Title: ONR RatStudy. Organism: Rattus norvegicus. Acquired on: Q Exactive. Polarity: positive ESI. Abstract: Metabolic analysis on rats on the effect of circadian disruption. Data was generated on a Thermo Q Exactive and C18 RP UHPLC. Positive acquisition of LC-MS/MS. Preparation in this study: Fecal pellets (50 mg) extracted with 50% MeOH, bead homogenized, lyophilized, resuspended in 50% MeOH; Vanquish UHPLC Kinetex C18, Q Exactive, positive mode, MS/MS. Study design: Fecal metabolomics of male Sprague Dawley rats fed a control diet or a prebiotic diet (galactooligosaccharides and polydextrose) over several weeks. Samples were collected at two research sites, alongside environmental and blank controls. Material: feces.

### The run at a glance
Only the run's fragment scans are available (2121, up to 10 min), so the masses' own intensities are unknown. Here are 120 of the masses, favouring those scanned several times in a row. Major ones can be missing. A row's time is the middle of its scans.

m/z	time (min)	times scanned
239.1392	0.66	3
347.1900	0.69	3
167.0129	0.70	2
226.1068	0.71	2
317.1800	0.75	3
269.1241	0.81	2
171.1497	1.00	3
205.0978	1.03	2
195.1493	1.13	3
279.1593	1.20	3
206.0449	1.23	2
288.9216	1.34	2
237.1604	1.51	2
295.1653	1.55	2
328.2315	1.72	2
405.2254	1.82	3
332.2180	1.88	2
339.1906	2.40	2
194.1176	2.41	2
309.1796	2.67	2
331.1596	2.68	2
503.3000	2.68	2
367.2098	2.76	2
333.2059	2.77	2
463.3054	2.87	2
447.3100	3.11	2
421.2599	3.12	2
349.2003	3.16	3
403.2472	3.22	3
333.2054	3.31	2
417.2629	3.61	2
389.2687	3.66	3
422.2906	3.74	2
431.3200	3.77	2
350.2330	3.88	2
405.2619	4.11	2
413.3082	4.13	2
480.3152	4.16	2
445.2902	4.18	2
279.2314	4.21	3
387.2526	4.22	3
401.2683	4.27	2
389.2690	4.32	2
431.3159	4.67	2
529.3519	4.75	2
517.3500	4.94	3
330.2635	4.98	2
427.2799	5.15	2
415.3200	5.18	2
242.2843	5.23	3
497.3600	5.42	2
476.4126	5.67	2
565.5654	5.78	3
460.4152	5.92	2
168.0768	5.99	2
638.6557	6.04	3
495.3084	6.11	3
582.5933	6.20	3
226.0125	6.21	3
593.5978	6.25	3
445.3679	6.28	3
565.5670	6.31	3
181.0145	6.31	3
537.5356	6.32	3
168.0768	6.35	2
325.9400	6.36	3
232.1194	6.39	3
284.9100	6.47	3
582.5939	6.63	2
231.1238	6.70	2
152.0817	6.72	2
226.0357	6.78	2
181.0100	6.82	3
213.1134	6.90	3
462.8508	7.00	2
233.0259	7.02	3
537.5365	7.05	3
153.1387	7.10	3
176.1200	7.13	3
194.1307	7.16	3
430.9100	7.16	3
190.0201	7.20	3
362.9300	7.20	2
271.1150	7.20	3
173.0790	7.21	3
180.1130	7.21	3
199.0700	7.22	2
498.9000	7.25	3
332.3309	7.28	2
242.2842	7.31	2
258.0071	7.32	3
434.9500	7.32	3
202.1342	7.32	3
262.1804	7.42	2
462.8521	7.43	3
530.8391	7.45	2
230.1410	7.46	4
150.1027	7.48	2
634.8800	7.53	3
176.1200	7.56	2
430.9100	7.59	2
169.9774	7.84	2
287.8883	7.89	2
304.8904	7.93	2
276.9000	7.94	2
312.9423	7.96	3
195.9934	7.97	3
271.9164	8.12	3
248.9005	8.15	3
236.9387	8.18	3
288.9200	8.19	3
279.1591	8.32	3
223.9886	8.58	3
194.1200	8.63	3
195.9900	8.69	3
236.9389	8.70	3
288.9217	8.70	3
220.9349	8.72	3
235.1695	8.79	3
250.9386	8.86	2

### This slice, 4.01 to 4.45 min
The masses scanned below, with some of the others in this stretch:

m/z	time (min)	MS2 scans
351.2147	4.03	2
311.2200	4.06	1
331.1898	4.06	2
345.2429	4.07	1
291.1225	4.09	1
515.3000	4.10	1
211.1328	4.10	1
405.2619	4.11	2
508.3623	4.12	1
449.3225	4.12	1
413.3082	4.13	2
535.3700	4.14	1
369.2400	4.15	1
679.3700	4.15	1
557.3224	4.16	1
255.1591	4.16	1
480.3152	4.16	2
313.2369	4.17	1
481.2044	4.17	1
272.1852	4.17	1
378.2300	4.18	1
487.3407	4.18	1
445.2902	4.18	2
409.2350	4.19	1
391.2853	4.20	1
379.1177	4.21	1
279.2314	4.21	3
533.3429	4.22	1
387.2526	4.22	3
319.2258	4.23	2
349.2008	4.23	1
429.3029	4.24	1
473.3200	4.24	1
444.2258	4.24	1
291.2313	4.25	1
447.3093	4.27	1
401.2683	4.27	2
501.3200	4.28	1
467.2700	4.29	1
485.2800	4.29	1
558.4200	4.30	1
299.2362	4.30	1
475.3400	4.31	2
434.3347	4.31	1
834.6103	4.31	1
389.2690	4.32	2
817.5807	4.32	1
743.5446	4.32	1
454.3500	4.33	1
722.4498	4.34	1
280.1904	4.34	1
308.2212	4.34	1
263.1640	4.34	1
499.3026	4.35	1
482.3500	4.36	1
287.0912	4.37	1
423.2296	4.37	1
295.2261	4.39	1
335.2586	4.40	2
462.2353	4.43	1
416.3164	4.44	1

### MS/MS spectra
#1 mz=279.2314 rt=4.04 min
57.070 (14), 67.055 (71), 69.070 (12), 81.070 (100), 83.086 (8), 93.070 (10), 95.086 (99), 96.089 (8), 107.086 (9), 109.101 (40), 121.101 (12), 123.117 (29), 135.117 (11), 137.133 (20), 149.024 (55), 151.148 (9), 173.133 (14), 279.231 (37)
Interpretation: The ion is C18H31O2+. Estimated probability 1.00.
Peak formulas, by exact mass: 279.231: C18H31O2+ (precursor); 151.148: C11H19+; 137.133: C10H17+; 135.117: C10H15+; 123.117: C9H15+; 121.101: C9H13+; 109.101: C8H13+; 107.086: C8H11+; 95.086: C7H11+; 93.070: C7H9+; 83.086: C6H11+; 81.070: C6H9+; 69.070: C5H9+; 67.055: C5H7+; 57.070: C4H9+

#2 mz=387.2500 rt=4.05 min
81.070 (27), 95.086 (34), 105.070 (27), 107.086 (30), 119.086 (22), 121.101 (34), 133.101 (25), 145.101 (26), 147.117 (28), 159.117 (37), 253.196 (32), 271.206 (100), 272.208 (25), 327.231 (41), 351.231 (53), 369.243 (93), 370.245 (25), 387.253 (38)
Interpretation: Best ion formula, uncertain: C24H35O4+. A better scan would help confirm this. Estimated probability 0.85.
Peak formulas, by exact mass: 387.253: C24H35O4+ (precursor); 369.243: C24H33O3+ loss of H2O; 351.231: C24H31O2+ loss of 2 H2O; 327.231: C22H31O2+ loss of C2H4O2; 271.206: C19H27O+; 253.196: C19H25+; 159.117: C12H15+; 147.117: C11H15+; 145.101: C11H13+; 133.101: C10H13+; 121.101: C9H13+; 119.086: C9H11+; 107.086: C8H11+; 105.070: C8H9+; 95.086: C7H11+; 81.070: C6H9+
Possible structures for C24H34O4 [M+H]+ (probability): CC(C=CC(=O)O)C1CCC2C3C(=O)C=C4CC(O)CCC4(C)C3CCC12C (in silico) (4%); 1,7-Dioxo-5beta-chol-2-en-24-oic acid, CC(CCC(=O)O)C1CCC2C3C(=O)CC4CC=CC(=O)C4(C)C3CCC12C (3%); CC(C=CC(=O)O)C1CCC2C3CC(=O)C4CC(=O)CCC4(C)C3CCC12C (in silico) (3%); not listed (90%)

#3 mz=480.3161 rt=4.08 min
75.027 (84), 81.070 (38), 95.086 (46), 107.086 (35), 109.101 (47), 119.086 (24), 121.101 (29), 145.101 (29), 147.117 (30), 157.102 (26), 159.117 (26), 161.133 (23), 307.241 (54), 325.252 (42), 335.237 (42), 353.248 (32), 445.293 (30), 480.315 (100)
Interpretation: Likely formula C27H45NO4S ([M+H]+, ion C27H46NO4S+). Estimated probability 0.94.
Peak formulas, by exact mass: 480.315: C27H46NO4S+ (precursor); 353.248: C24H33O2+; 335.237: C24H31O+; 325.252: C23H33O+; 161.133: C12H17+; 159.117: C12H15+; 157.102: C12H13+; 147.117: C11H15+; 145.101: C11H13+; 121.101: C9H13+; 119.086: C9H11+; 109.101: C8H13+; 107.086: C8H11+; 95.086: C7H11+; 81.070: C6H9+; 75.027: C3H7S+
Possible structures for C27H45NO4S [M+H]+ (probability): CSCCNC(=O)C=CC(C)C1CCC2C3C(O)C(O)C4CC(O)CCC4(C)C3CCC12C (in silico) (11%); CSCCNC(=O)CC=C(C)C1CCC2C3C(O)CC4CC(O)CCC4(C)C3CC(O)C12C (in silico) (4%); not listed (85%)

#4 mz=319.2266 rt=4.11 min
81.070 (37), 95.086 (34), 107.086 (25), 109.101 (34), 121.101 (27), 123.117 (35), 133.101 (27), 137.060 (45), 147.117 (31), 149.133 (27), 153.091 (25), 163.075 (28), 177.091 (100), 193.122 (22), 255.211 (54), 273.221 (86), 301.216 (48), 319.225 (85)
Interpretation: The ion is C20H31O3+. Estimated probability 1.00.
Peak formulas, by exact mass: 319.225: C20H31O3+ (precursor); 301.216: C20H29O2+ loss of H2O; 273.221: C19H29O+ loss of CH2O2; 255.211: C19H27+ loss of CH2O2 + H2O; 193.122: C12H17O2+; 177.091: C11H13O2+; 163.075: C10H11O2+; 153.091: C9H13O2+; 149.133: C11H17+; 147.117: C11H15+; 137.060: C8H9O2+; 133.101: C10H13+; 123.117: C9H15+; 121.101: C9H13+; 109.101: C8H13+; 107.086: C8H11+; 95.086: C7H11+; 81.070: C6H9+

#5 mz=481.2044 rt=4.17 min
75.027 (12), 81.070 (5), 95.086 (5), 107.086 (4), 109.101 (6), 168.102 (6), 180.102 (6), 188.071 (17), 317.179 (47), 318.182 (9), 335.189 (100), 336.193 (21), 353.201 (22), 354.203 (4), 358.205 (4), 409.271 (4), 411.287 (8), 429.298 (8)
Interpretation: By mass alone: 109.101 C8H13+, 95.086 C7H11+. No confident formula. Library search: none.

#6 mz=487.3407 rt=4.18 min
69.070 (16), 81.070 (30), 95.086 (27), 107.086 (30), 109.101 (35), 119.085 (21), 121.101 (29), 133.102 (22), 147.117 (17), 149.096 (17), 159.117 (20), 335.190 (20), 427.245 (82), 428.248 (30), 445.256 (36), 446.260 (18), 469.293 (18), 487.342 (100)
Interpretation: The ion is C30H47O5+. Estimated probability 0.93.
Peak formulas, by exact mass: 487.342: C30H47O5+ (precursor); 159.117: C12H15+; 149.096: C10H13O+; 147.117: C11H15+; 133.102: C10H13+; 121.101: C9H13+; 119.085: C9H11+; 109.101: C8H13+; 107.086: C8H11+; 95.086: C7H11+; 81.070: C6H9+; 69.070: C5H9+

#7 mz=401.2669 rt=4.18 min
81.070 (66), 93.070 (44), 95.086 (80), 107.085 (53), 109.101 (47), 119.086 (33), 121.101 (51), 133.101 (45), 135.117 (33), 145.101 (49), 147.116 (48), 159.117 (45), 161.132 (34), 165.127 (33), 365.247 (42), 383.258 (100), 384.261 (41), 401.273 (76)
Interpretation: Precursor loses H2O to 383.258, 2 H2O to 365.247. By mass alone: 161.132 C12H17+, 159.117 C12H15+, 147.116 C11H15+, 145.101 C11H13+, 135.117 C10H15+, 133.101 C10H13+, 121.101 C9H13+, 119.086 C9H11+, 109.101 C8H13+, 107.085 C8H11+, 95.086 C7H11+, 93.070 C7H9+, 81.070 C6H9+. No confident formula. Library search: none.

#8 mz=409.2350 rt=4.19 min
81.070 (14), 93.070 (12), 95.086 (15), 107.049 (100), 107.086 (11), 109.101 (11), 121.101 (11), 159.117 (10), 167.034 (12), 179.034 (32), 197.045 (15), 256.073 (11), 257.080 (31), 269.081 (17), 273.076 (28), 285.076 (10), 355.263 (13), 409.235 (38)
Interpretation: By mass alone: 159.117 C12H15+, 121.101 C9H13+, 109.101 C8H13+, 107.086 C8H11+, 95.086 C7H11+, 93.070 C7H9+, 81.070 C6H9+. Tentative formulas, best first: C19H38O7P+, score 0.29. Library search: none.

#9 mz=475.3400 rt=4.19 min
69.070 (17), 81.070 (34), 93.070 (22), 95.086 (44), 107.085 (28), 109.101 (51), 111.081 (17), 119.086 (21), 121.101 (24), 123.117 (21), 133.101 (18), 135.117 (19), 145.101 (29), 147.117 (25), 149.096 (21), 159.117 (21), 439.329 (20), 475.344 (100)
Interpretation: Likely formula C29H46O5 ([M+H]+, ion C29H47O5+). A better scan would help confirm this. Estimated probability 0.71.
Peak formulas, by exact mass: 475.344: C29H47O5+ (precursor); 159.117: C12H15+; 149.096: C10H13O+; 147.117: C11H15+; 145.101: C11H13+; 135.117: C10H15+; 133.101: C10H13+; 123.117: C9H15+; 121.101: C9H13+; 119.086: C9H11+; 111.081: C7H11O+; 109.101: C8H13+; 107.085: C8H11+; 95.086: C7H11+; 93.070: C7H9+; 81.070: C6H9+; 69.070: C5H9+
Possible structures for C29H46O5 [M+H]+ (probability): 16-Desacetylfusidic acid, CC(C)=CCCC(C(=O)O)=C1C(O)CC2(C)C1CC(O)C1C3(C)CCC(O)C(C)C3CCC12C (15%); not listed (85%)

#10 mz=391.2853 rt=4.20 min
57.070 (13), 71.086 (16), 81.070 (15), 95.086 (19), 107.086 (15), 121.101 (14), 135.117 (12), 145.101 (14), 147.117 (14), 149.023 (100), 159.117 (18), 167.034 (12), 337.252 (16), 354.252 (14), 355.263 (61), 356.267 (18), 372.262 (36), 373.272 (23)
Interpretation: [M+H]+ of C24H38O4; probably 12-Ketolithocholic acid, CC(CCC(=O)O)C1CCC2C3CCC4CC(O)CCC4(C)C3CC(=O)C12C or a near isomer. Estimated probability 0.73.
Peak formulas, by exact mass: 373.272: C24H37O3+ loss of H2O; 355.263: C24H35O2+ loss of 2 H2O; 337.252: C24H33O+ loss of 3 H2O; 167.034: C8H7O4+; 159.117: C12H15+; 149.023: C8H5O3+; 147.117: C11H15+; 145.101: C11H13+; 135.117: C10H15+; 121.101: C9H13+; 107.086: C8H11+; 95.086: C7H11+; 81.070: C6H9+; 71.086: C5H11+; 57.070: C4H9+
Possible structures for C24H38O4 [M+H]+ (probability): 12-Ketolithocholic acid, CC(CCC(=O)O)C1CCC2C3CCC4CC(O)CCC4(C)C3CC(=O)C12C (14%); 3beta-Hydroxy-11-oxo-5beta-cholan-24-oic Acid, CC(CCC(=O)O)C1CCC2C3CCC4CC(O)CCC4(C)C3C(=O)CC12C (12%); 3alpha,7beta-Dihydroxy-5beta-chol-22-en-24-oic Acid, CC(C=CC(=O)O)C1CCC2C3C(O)CC4CC(O)CCC4(C)C3CCC12C (6%); 7beta-Hydroxy-12-oxo-5beta-cholan-24-oic Acid, CC(CCC(=O)O)C1CCC2C3C(O)CC4CCCCC4(C)C3CC(=O)C12C (5%); not listed (63%)

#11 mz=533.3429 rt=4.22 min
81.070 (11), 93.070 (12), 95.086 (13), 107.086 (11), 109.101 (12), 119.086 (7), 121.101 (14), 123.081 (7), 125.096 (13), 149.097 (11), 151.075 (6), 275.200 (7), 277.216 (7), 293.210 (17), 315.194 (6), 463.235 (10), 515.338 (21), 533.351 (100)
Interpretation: By mass alone: 121.101 C9H13+, 119.086 C9H11+, 109.101 C8H13+, 107.086 C8H11+, 95.086 C7H11+, 93.070 C7H9+, 81.070 C6H9+. Tentative formulas, best first: C29H50NaO7+, score 0.10. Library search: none.

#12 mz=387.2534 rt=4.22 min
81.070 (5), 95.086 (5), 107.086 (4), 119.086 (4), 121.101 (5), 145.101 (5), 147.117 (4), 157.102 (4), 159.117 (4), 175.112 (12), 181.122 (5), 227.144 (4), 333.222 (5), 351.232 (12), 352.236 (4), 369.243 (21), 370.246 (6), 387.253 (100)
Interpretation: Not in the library, but it fragments like a known compound (CC(CCC(=O)O)C1CCC2C3CC(=O)C4CC(=O)CCC4(C)C3CCC12C) offset by -2.0157 = -H2. That gives C24H34O4 ([M+H]+). Reads as two fewer hydrogens (one more ring or double bond). The scaffold is a hypothesis.
Peak formulas, by exact mass: 387.253: C24H35O4+ (precursor); 369.243: C24H33O3+ loss of H2O; 351.232: C24H31O2+ loss of 2 H2O; 333.222: C24H29O+ loss of 3 H2O; 227.144: C16H19O+; 175.112: C12H15O+; 159.117: C12H15+; 157.102: C12H13+; 147.117: C11H15+; 145.101: C11H13+; 121.101: C9H13+; 119.086: C9H11+; 107.086: C8H11+; 95.086: C7H11+

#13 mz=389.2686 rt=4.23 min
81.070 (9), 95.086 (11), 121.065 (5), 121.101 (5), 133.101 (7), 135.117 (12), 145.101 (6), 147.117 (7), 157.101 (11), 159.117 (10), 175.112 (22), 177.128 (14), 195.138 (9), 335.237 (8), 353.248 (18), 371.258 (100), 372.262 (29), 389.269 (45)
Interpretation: C24H36O4, [M+H]+: CC(CCC(=O)O)C1CCC2C3CC(=O)C4CC(=O)CCC4(C)C3CCC12C or an isomer (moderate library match). Ambiguous: CC(CCC(=O)O)C1CCC2C3C(=O)CC4CC(=O)CCC4(C)C3CCC12C fits too.
Peak formulas, by exact mass: 389.269: C24H37O4+ (precursor); 371.258: C24H35O3+ loss of H2O; 353.248: C24H33O2+ loss of 2 H2O; 335.237: C24H31O+ loss of 3 H2O; 195.138: C12H19O2+; 177.128: C12H17O+; 175.112: C12H15O+; 159.117: C12H15+; 157.101: C12H13+; 147.117: C11H15+; 145.101: C11H13+; 135.117: C10H15+; 133.101: C10H13+; 121.101: C9H13+; 95.086: C7H11+

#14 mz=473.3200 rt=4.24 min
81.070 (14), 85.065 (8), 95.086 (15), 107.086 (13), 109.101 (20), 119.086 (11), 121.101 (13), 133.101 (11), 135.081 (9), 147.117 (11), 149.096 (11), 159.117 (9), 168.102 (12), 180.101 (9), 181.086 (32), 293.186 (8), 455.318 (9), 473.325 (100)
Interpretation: By mass alone: 159.117 C12H15+, 147.117 C11H15+, 133.101 C10H13+, 121.101 C9H13+, 119.086 C9H11+, 109.101 C8H13+, 107.086 C8H11+, 95.086 C7H11+, 81.070 C6H9+. No confident formula. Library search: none.

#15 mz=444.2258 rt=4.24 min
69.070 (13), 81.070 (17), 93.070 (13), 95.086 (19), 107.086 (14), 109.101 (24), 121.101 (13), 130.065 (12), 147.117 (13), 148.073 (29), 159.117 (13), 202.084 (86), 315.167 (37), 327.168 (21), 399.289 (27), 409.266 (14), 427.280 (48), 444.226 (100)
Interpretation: Best ion formula, uncertain: C25H31N3NaO3+. A better scan would help confirm this. Estimated probability 0.87.
Peak formulas, by exact mass: 444.226: C25H31N3NaO3+ (precursor); 315.167: C16H24N2NaO3+; 202.084: C10H13NNaO2+; 159.117: C12H15+; 148.073: C7H11NNaO+; 147.117: C11H15+; 130.065: C9H8N+; 121.101: C9H13+; 109.101: C8H13+; 107.086: C8H11+; 95.086: C7H11+; 93.070: C7H9+; 81.070: C6H9+; 69.070: C5H9+

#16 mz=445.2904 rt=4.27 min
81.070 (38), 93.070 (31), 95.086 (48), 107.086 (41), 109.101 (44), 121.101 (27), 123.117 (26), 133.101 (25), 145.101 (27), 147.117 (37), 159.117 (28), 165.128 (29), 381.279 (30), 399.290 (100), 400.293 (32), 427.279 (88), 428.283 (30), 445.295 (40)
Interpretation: Precursor loses H2O to 427.279. By mass alone: 159.117 C12H15+, 147.117 C11H15+, 145.101 C11H13+, 133.101 C10H13+, 123.117 C9H15+, 121.101 C9H13+, 109.101 C8H13+, 107.086 C8H11+, 95.086 C7H11+, 93.070 C7H9+, 81.070 C6H9+. Tentative formulas, best first: C25H42NaO5+, score 0.12. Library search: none. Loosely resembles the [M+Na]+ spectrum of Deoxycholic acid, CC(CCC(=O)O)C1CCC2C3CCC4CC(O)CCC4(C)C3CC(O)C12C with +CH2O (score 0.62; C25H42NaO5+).

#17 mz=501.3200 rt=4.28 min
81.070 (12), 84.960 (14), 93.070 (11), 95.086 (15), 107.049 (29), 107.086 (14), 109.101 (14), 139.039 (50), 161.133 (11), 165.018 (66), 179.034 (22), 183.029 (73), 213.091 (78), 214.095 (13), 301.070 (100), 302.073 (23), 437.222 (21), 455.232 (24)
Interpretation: By mass alone: 161.133 C12H17+, 109.101 C8H13+, 107.086 C8H11+, 95.086 C7H11+, 93.070 C7H9+, 81.070 C6H9+. No confident formula. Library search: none.

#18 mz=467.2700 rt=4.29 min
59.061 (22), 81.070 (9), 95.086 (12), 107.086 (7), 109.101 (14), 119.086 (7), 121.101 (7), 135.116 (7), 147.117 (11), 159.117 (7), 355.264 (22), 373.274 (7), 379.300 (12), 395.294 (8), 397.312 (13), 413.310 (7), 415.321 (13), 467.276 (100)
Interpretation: By mass alone: 159.117 C12H15+, 147.117 C11H15+, 135.116 C10H15+, 121.101 C9H13+, 119.086 C9H11+, 109.101 C8H13+, 107.086 C8H11+, 95.086 C7H11+, 81.070 C6H9+, 59.061 C2H7N2+. No confident formula. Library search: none.

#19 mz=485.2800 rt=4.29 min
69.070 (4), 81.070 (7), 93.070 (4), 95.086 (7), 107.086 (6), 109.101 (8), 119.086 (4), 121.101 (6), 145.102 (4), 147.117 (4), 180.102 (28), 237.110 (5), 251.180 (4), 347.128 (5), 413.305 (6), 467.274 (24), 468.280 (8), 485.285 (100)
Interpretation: By mass alone: 147.117 C11H15+, 145.102 C11H13+, 121.101 C9H13+, 119.086 C9H11+, 109.101 C8H13+, 107.086 C8H11+, 95.086 C7H11+, 93.070 C7H9+, 81.070 C6H9+, 69.070 C5H9+. No confident formula. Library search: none.

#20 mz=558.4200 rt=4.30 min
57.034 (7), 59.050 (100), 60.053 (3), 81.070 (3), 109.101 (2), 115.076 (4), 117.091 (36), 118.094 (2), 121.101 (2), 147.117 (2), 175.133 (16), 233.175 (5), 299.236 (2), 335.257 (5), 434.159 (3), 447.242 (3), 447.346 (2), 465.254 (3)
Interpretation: Likely PPG (9), CC(O)COC(C)COC(C)COC(C)COC(C)COC(C)COC(C)COC(C)COC(C)CO (C27H56O10, [M+NH4]+). Estimated probability 0.88. Class: Organooxygen compounds.
Peak formulas, by exact mass: 233.175: C12H25O4+; 175.133: C9H19O3+; 117.091: C6H13O2+; 115.076: C6H11O2+; 59.050: C3H7O+; 57.034: C3H5O+
Possible structures for C27H56O10 [M+NH4]+ (probability): PPG (9), CC(O)COC(C)COC(C)COC(C)COC(C)COC(C)COC(C)COC(C)COC(C)CO (88%); not listed (12%)

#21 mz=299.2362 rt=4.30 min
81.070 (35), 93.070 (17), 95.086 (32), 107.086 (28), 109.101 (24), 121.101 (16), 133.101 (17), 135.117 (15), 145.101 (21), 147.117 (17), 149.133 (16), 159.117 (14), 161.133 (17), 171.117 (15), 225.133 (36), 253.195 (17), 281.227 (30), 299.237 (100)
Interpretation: Best ion formula, uncertain: C21H31O+. Estimated probability 0.80.
Peak formulas, by exact mass: 299.237: C21H31O+ (precursor); 281.227: C21H29+ loss of H2O; 253.195: C19H25+ loss of C2H6O; 171.117: C13H15+; 161.133: C12H17+; 159.117: C12H15+; 149.133: C11H17+; 147.117: C11H15+; 145.101: C11H13+; 135.117: C10H15+; 133.101: C10H13+; 121.101: C9H13+; 109.101: C8H13+; 107.086: C8H11+; 95.086: C7H11+; 93.070: C7H9+; 81.070: C6H9+

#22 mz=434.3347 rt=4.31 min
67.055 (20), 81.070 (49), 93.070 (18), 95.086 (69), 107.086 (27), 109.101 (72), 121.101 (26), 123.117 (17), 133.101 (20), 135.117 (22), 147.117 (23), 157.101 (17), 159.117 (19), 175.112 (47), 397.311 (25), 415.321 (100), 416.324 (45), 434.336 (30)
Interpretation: The ion is C27H45O4+. The selected precursor is its M+1 isotope peak. Estimated probability 0.93.

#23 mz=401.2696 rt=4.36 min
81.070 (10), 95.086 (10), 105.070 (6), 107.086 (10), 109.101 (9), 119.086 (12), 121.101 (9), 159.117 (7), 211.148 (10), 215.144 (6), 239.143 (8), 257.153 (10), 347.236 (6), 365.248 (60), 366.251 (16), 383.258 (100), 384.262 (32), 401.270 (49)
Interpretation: The ion is C25H37O4+. Estimated probability 0.99.
Peak formulas, by exact mass: 401.270: C25H37O4+ (precursor); 383.258: C25H35O3+ loss of H2O; 365.248: C25H33O2+ loss of 2 H2O; 347.236: C25H31O+ loss of 3 H2O; 257.153: C17H21O2+; 239.143: C17H19O+; 215.144: C15H19O+; 211.148: C16H19+; 159.117: C12H15+; 121.101: C9H13+; 119.086: C9H11+; 109.101: C8H13+; 107.086: C8H11+; 105.070: C8H9+; 95.086: C7H11+; 81.070: C6H9+

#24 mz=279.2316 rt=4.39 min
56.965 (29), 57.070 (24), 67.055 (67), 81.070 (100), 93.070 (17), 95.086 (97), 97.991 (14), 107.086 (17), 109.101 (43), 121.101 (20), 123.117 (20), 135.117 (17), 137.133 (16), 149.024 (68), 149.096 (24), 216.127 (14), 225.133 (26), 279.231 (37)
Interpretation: The ion is C18H31O2+. Estimated probability 1.00.
Peak formulas, by exact mass: 279.231: C18H31O2+ (precursor); 149.096: C10H13O+; 137.133: C10H17+; 135.117: C10H15+; 123.117: C9H15+; 121.101: C9H13+; 109.101: C8H13+; 107.086: C8H11+; 95.086: C7H11+; 93.070: C7H9+; 81.070: C6H9+; 67.055: C5H7+; 57.070: C4H9+

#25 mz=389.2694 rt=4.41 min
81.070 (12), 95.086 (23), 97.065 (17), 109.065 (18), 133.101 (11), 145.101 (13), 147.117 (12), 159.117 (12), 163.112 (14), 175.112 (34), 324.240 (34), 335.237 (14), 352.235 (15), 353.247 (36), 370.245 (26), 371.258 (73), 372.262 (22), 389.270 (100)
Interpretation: The ion is C24H37O4+. Estimated probability 0.99.
Peak formulas, by exact mass: 389.270: C24H37O4+ (precursor); 371.258: C24H35O3+ loss of H2O; 353.247: C24H33O2+ loss of 2 H2O; 335.237: C24H31O+ loss of 3 H2O; 175.112: C12H15O+; 163.112: C11H15O+; 159.117: C12H15+; 147.117: C11H15+; 145.101: C11H13+; 133.101: C10H13+; 109.065: C7H9O+; 97.065: C6H9O+; 95.086: C7H11+; 81.070: C6H9+

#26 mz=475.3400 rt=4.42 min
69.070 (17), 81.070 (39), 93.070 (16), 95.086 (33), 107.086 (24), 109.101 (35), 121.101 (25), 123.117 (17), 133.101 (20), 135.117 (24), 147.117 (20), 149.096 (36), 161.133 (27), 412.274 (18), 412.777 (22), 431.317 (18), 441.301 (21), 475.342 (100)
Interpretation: Best ion formula, uncertain: C29H47O5+. Estimated probability 0.76.
Peak formulas, by exact mass: 475.342: C29H47O5+ (precursor); 441.301: C28H41O4+; 431.317: C27H43O4+ loss of C2H4O; 161.133: C12H17+; 149.096: C10H13O+; 147.117: C11H15+; 135.117: C10H15+; 133.101: C10H13+; 123.117: C9H15+; 121.101: C9H13+; 109.101: C8H13+; 107.086: C8H11+; 95.086: C7H11+; 93.070: C7H9+; 81.070: C6H9+; 69.070: C5H9+

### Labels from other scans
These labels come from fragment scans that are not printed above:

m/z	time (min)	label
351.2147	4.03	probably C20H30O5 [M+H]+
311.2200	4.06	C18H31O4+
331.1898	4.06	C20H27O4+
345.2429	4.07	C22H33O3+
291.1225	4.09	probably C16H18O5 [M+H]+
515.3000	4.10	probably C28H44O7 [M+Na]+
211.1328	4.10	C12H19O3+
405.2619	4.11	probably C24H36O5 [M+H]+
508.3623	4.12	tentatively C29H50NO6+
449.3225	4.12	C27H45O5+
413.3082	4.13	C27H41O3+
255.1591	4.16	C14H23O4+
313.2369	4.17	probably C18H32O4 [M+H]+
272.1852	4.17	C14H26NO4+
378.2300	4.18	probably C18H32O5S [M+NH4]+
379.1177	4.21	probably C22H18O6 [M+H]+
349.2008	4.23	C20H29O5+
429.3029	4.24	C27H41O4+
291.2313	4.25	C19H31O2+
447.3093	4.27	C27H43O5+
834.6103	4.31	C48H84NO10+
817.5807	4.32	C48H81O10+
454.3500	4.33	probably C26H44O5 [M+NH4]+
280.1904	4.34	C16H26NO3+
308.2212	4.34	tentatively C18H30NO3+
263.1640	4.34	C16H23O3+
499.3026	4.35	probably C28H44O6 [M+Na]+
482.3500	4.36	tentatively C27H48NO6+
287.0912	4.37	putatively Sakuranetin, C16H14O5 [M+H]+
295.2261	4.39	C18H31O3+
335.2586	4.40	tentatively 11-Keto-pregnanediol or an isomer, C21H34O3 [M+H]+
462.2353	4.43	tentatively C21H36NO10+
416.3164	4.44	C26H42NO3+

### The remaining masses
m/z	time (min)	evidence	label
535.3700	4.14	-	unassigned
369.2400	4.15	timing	probably [M+H-H2O]+ of the molecule that gives 387.2526 (C24H34O4)
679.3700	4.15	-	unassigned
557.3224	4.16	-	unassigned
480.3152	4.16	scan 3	probably C27H45NO4S [M+H]+
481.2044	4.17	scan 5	unassigned
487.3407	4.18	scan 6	C30H47O5+
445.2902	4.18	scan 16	unassigned
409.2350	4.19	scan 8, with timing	probably [M+Na]+ of the molecule that gives 387.2526 (C24H34O4)
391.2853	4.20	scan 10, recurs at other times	likely 12-Ketolithocholic acid or an isomer, C24H38O4 [M+H]+ (perhaps background, or a peak's tail)
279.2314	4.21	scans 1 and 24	C18H31O2+
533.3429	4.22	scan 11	unassigned
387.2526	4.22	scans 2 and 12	probably C24H34O4 [M+H]+
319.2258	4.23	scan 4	C20H31O3+
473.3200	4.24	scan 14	unassigned
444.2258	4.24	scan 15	tentatively C25H31N3NaO3+
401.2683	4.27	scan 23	C25H37O4+
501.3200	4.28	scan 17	unassigned
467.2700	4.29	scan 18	unassigned
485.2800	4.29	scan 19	unassigned
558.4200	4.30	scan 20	likely PPG (9), C27H56O10 [M+NH4]+, usually a lab contaminant
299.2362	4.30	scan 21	tentatively C21H31O+
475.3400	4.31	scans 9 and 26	probably C29H46O5 [M+H]+
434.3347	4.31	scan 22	perhaps an isotope peak of C27H45O4+
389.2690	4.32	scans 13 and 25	tentatively CC(CCC(=O)O)C1CCC2C3CC(=O)C4CC(=O)CCC4(C)C3CCC12C or an isomer, C24H36O4 [M+H]+
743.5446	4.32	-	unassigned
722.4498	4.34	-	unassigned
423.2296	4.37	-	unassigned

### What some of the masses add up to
- At 4.22 min, 3 masses probably come from one molecule, C24H34O4: 387.2526 [M+H]+, 409.2350 [M+Na]+ and 369.2400 [M+H-H2O]+.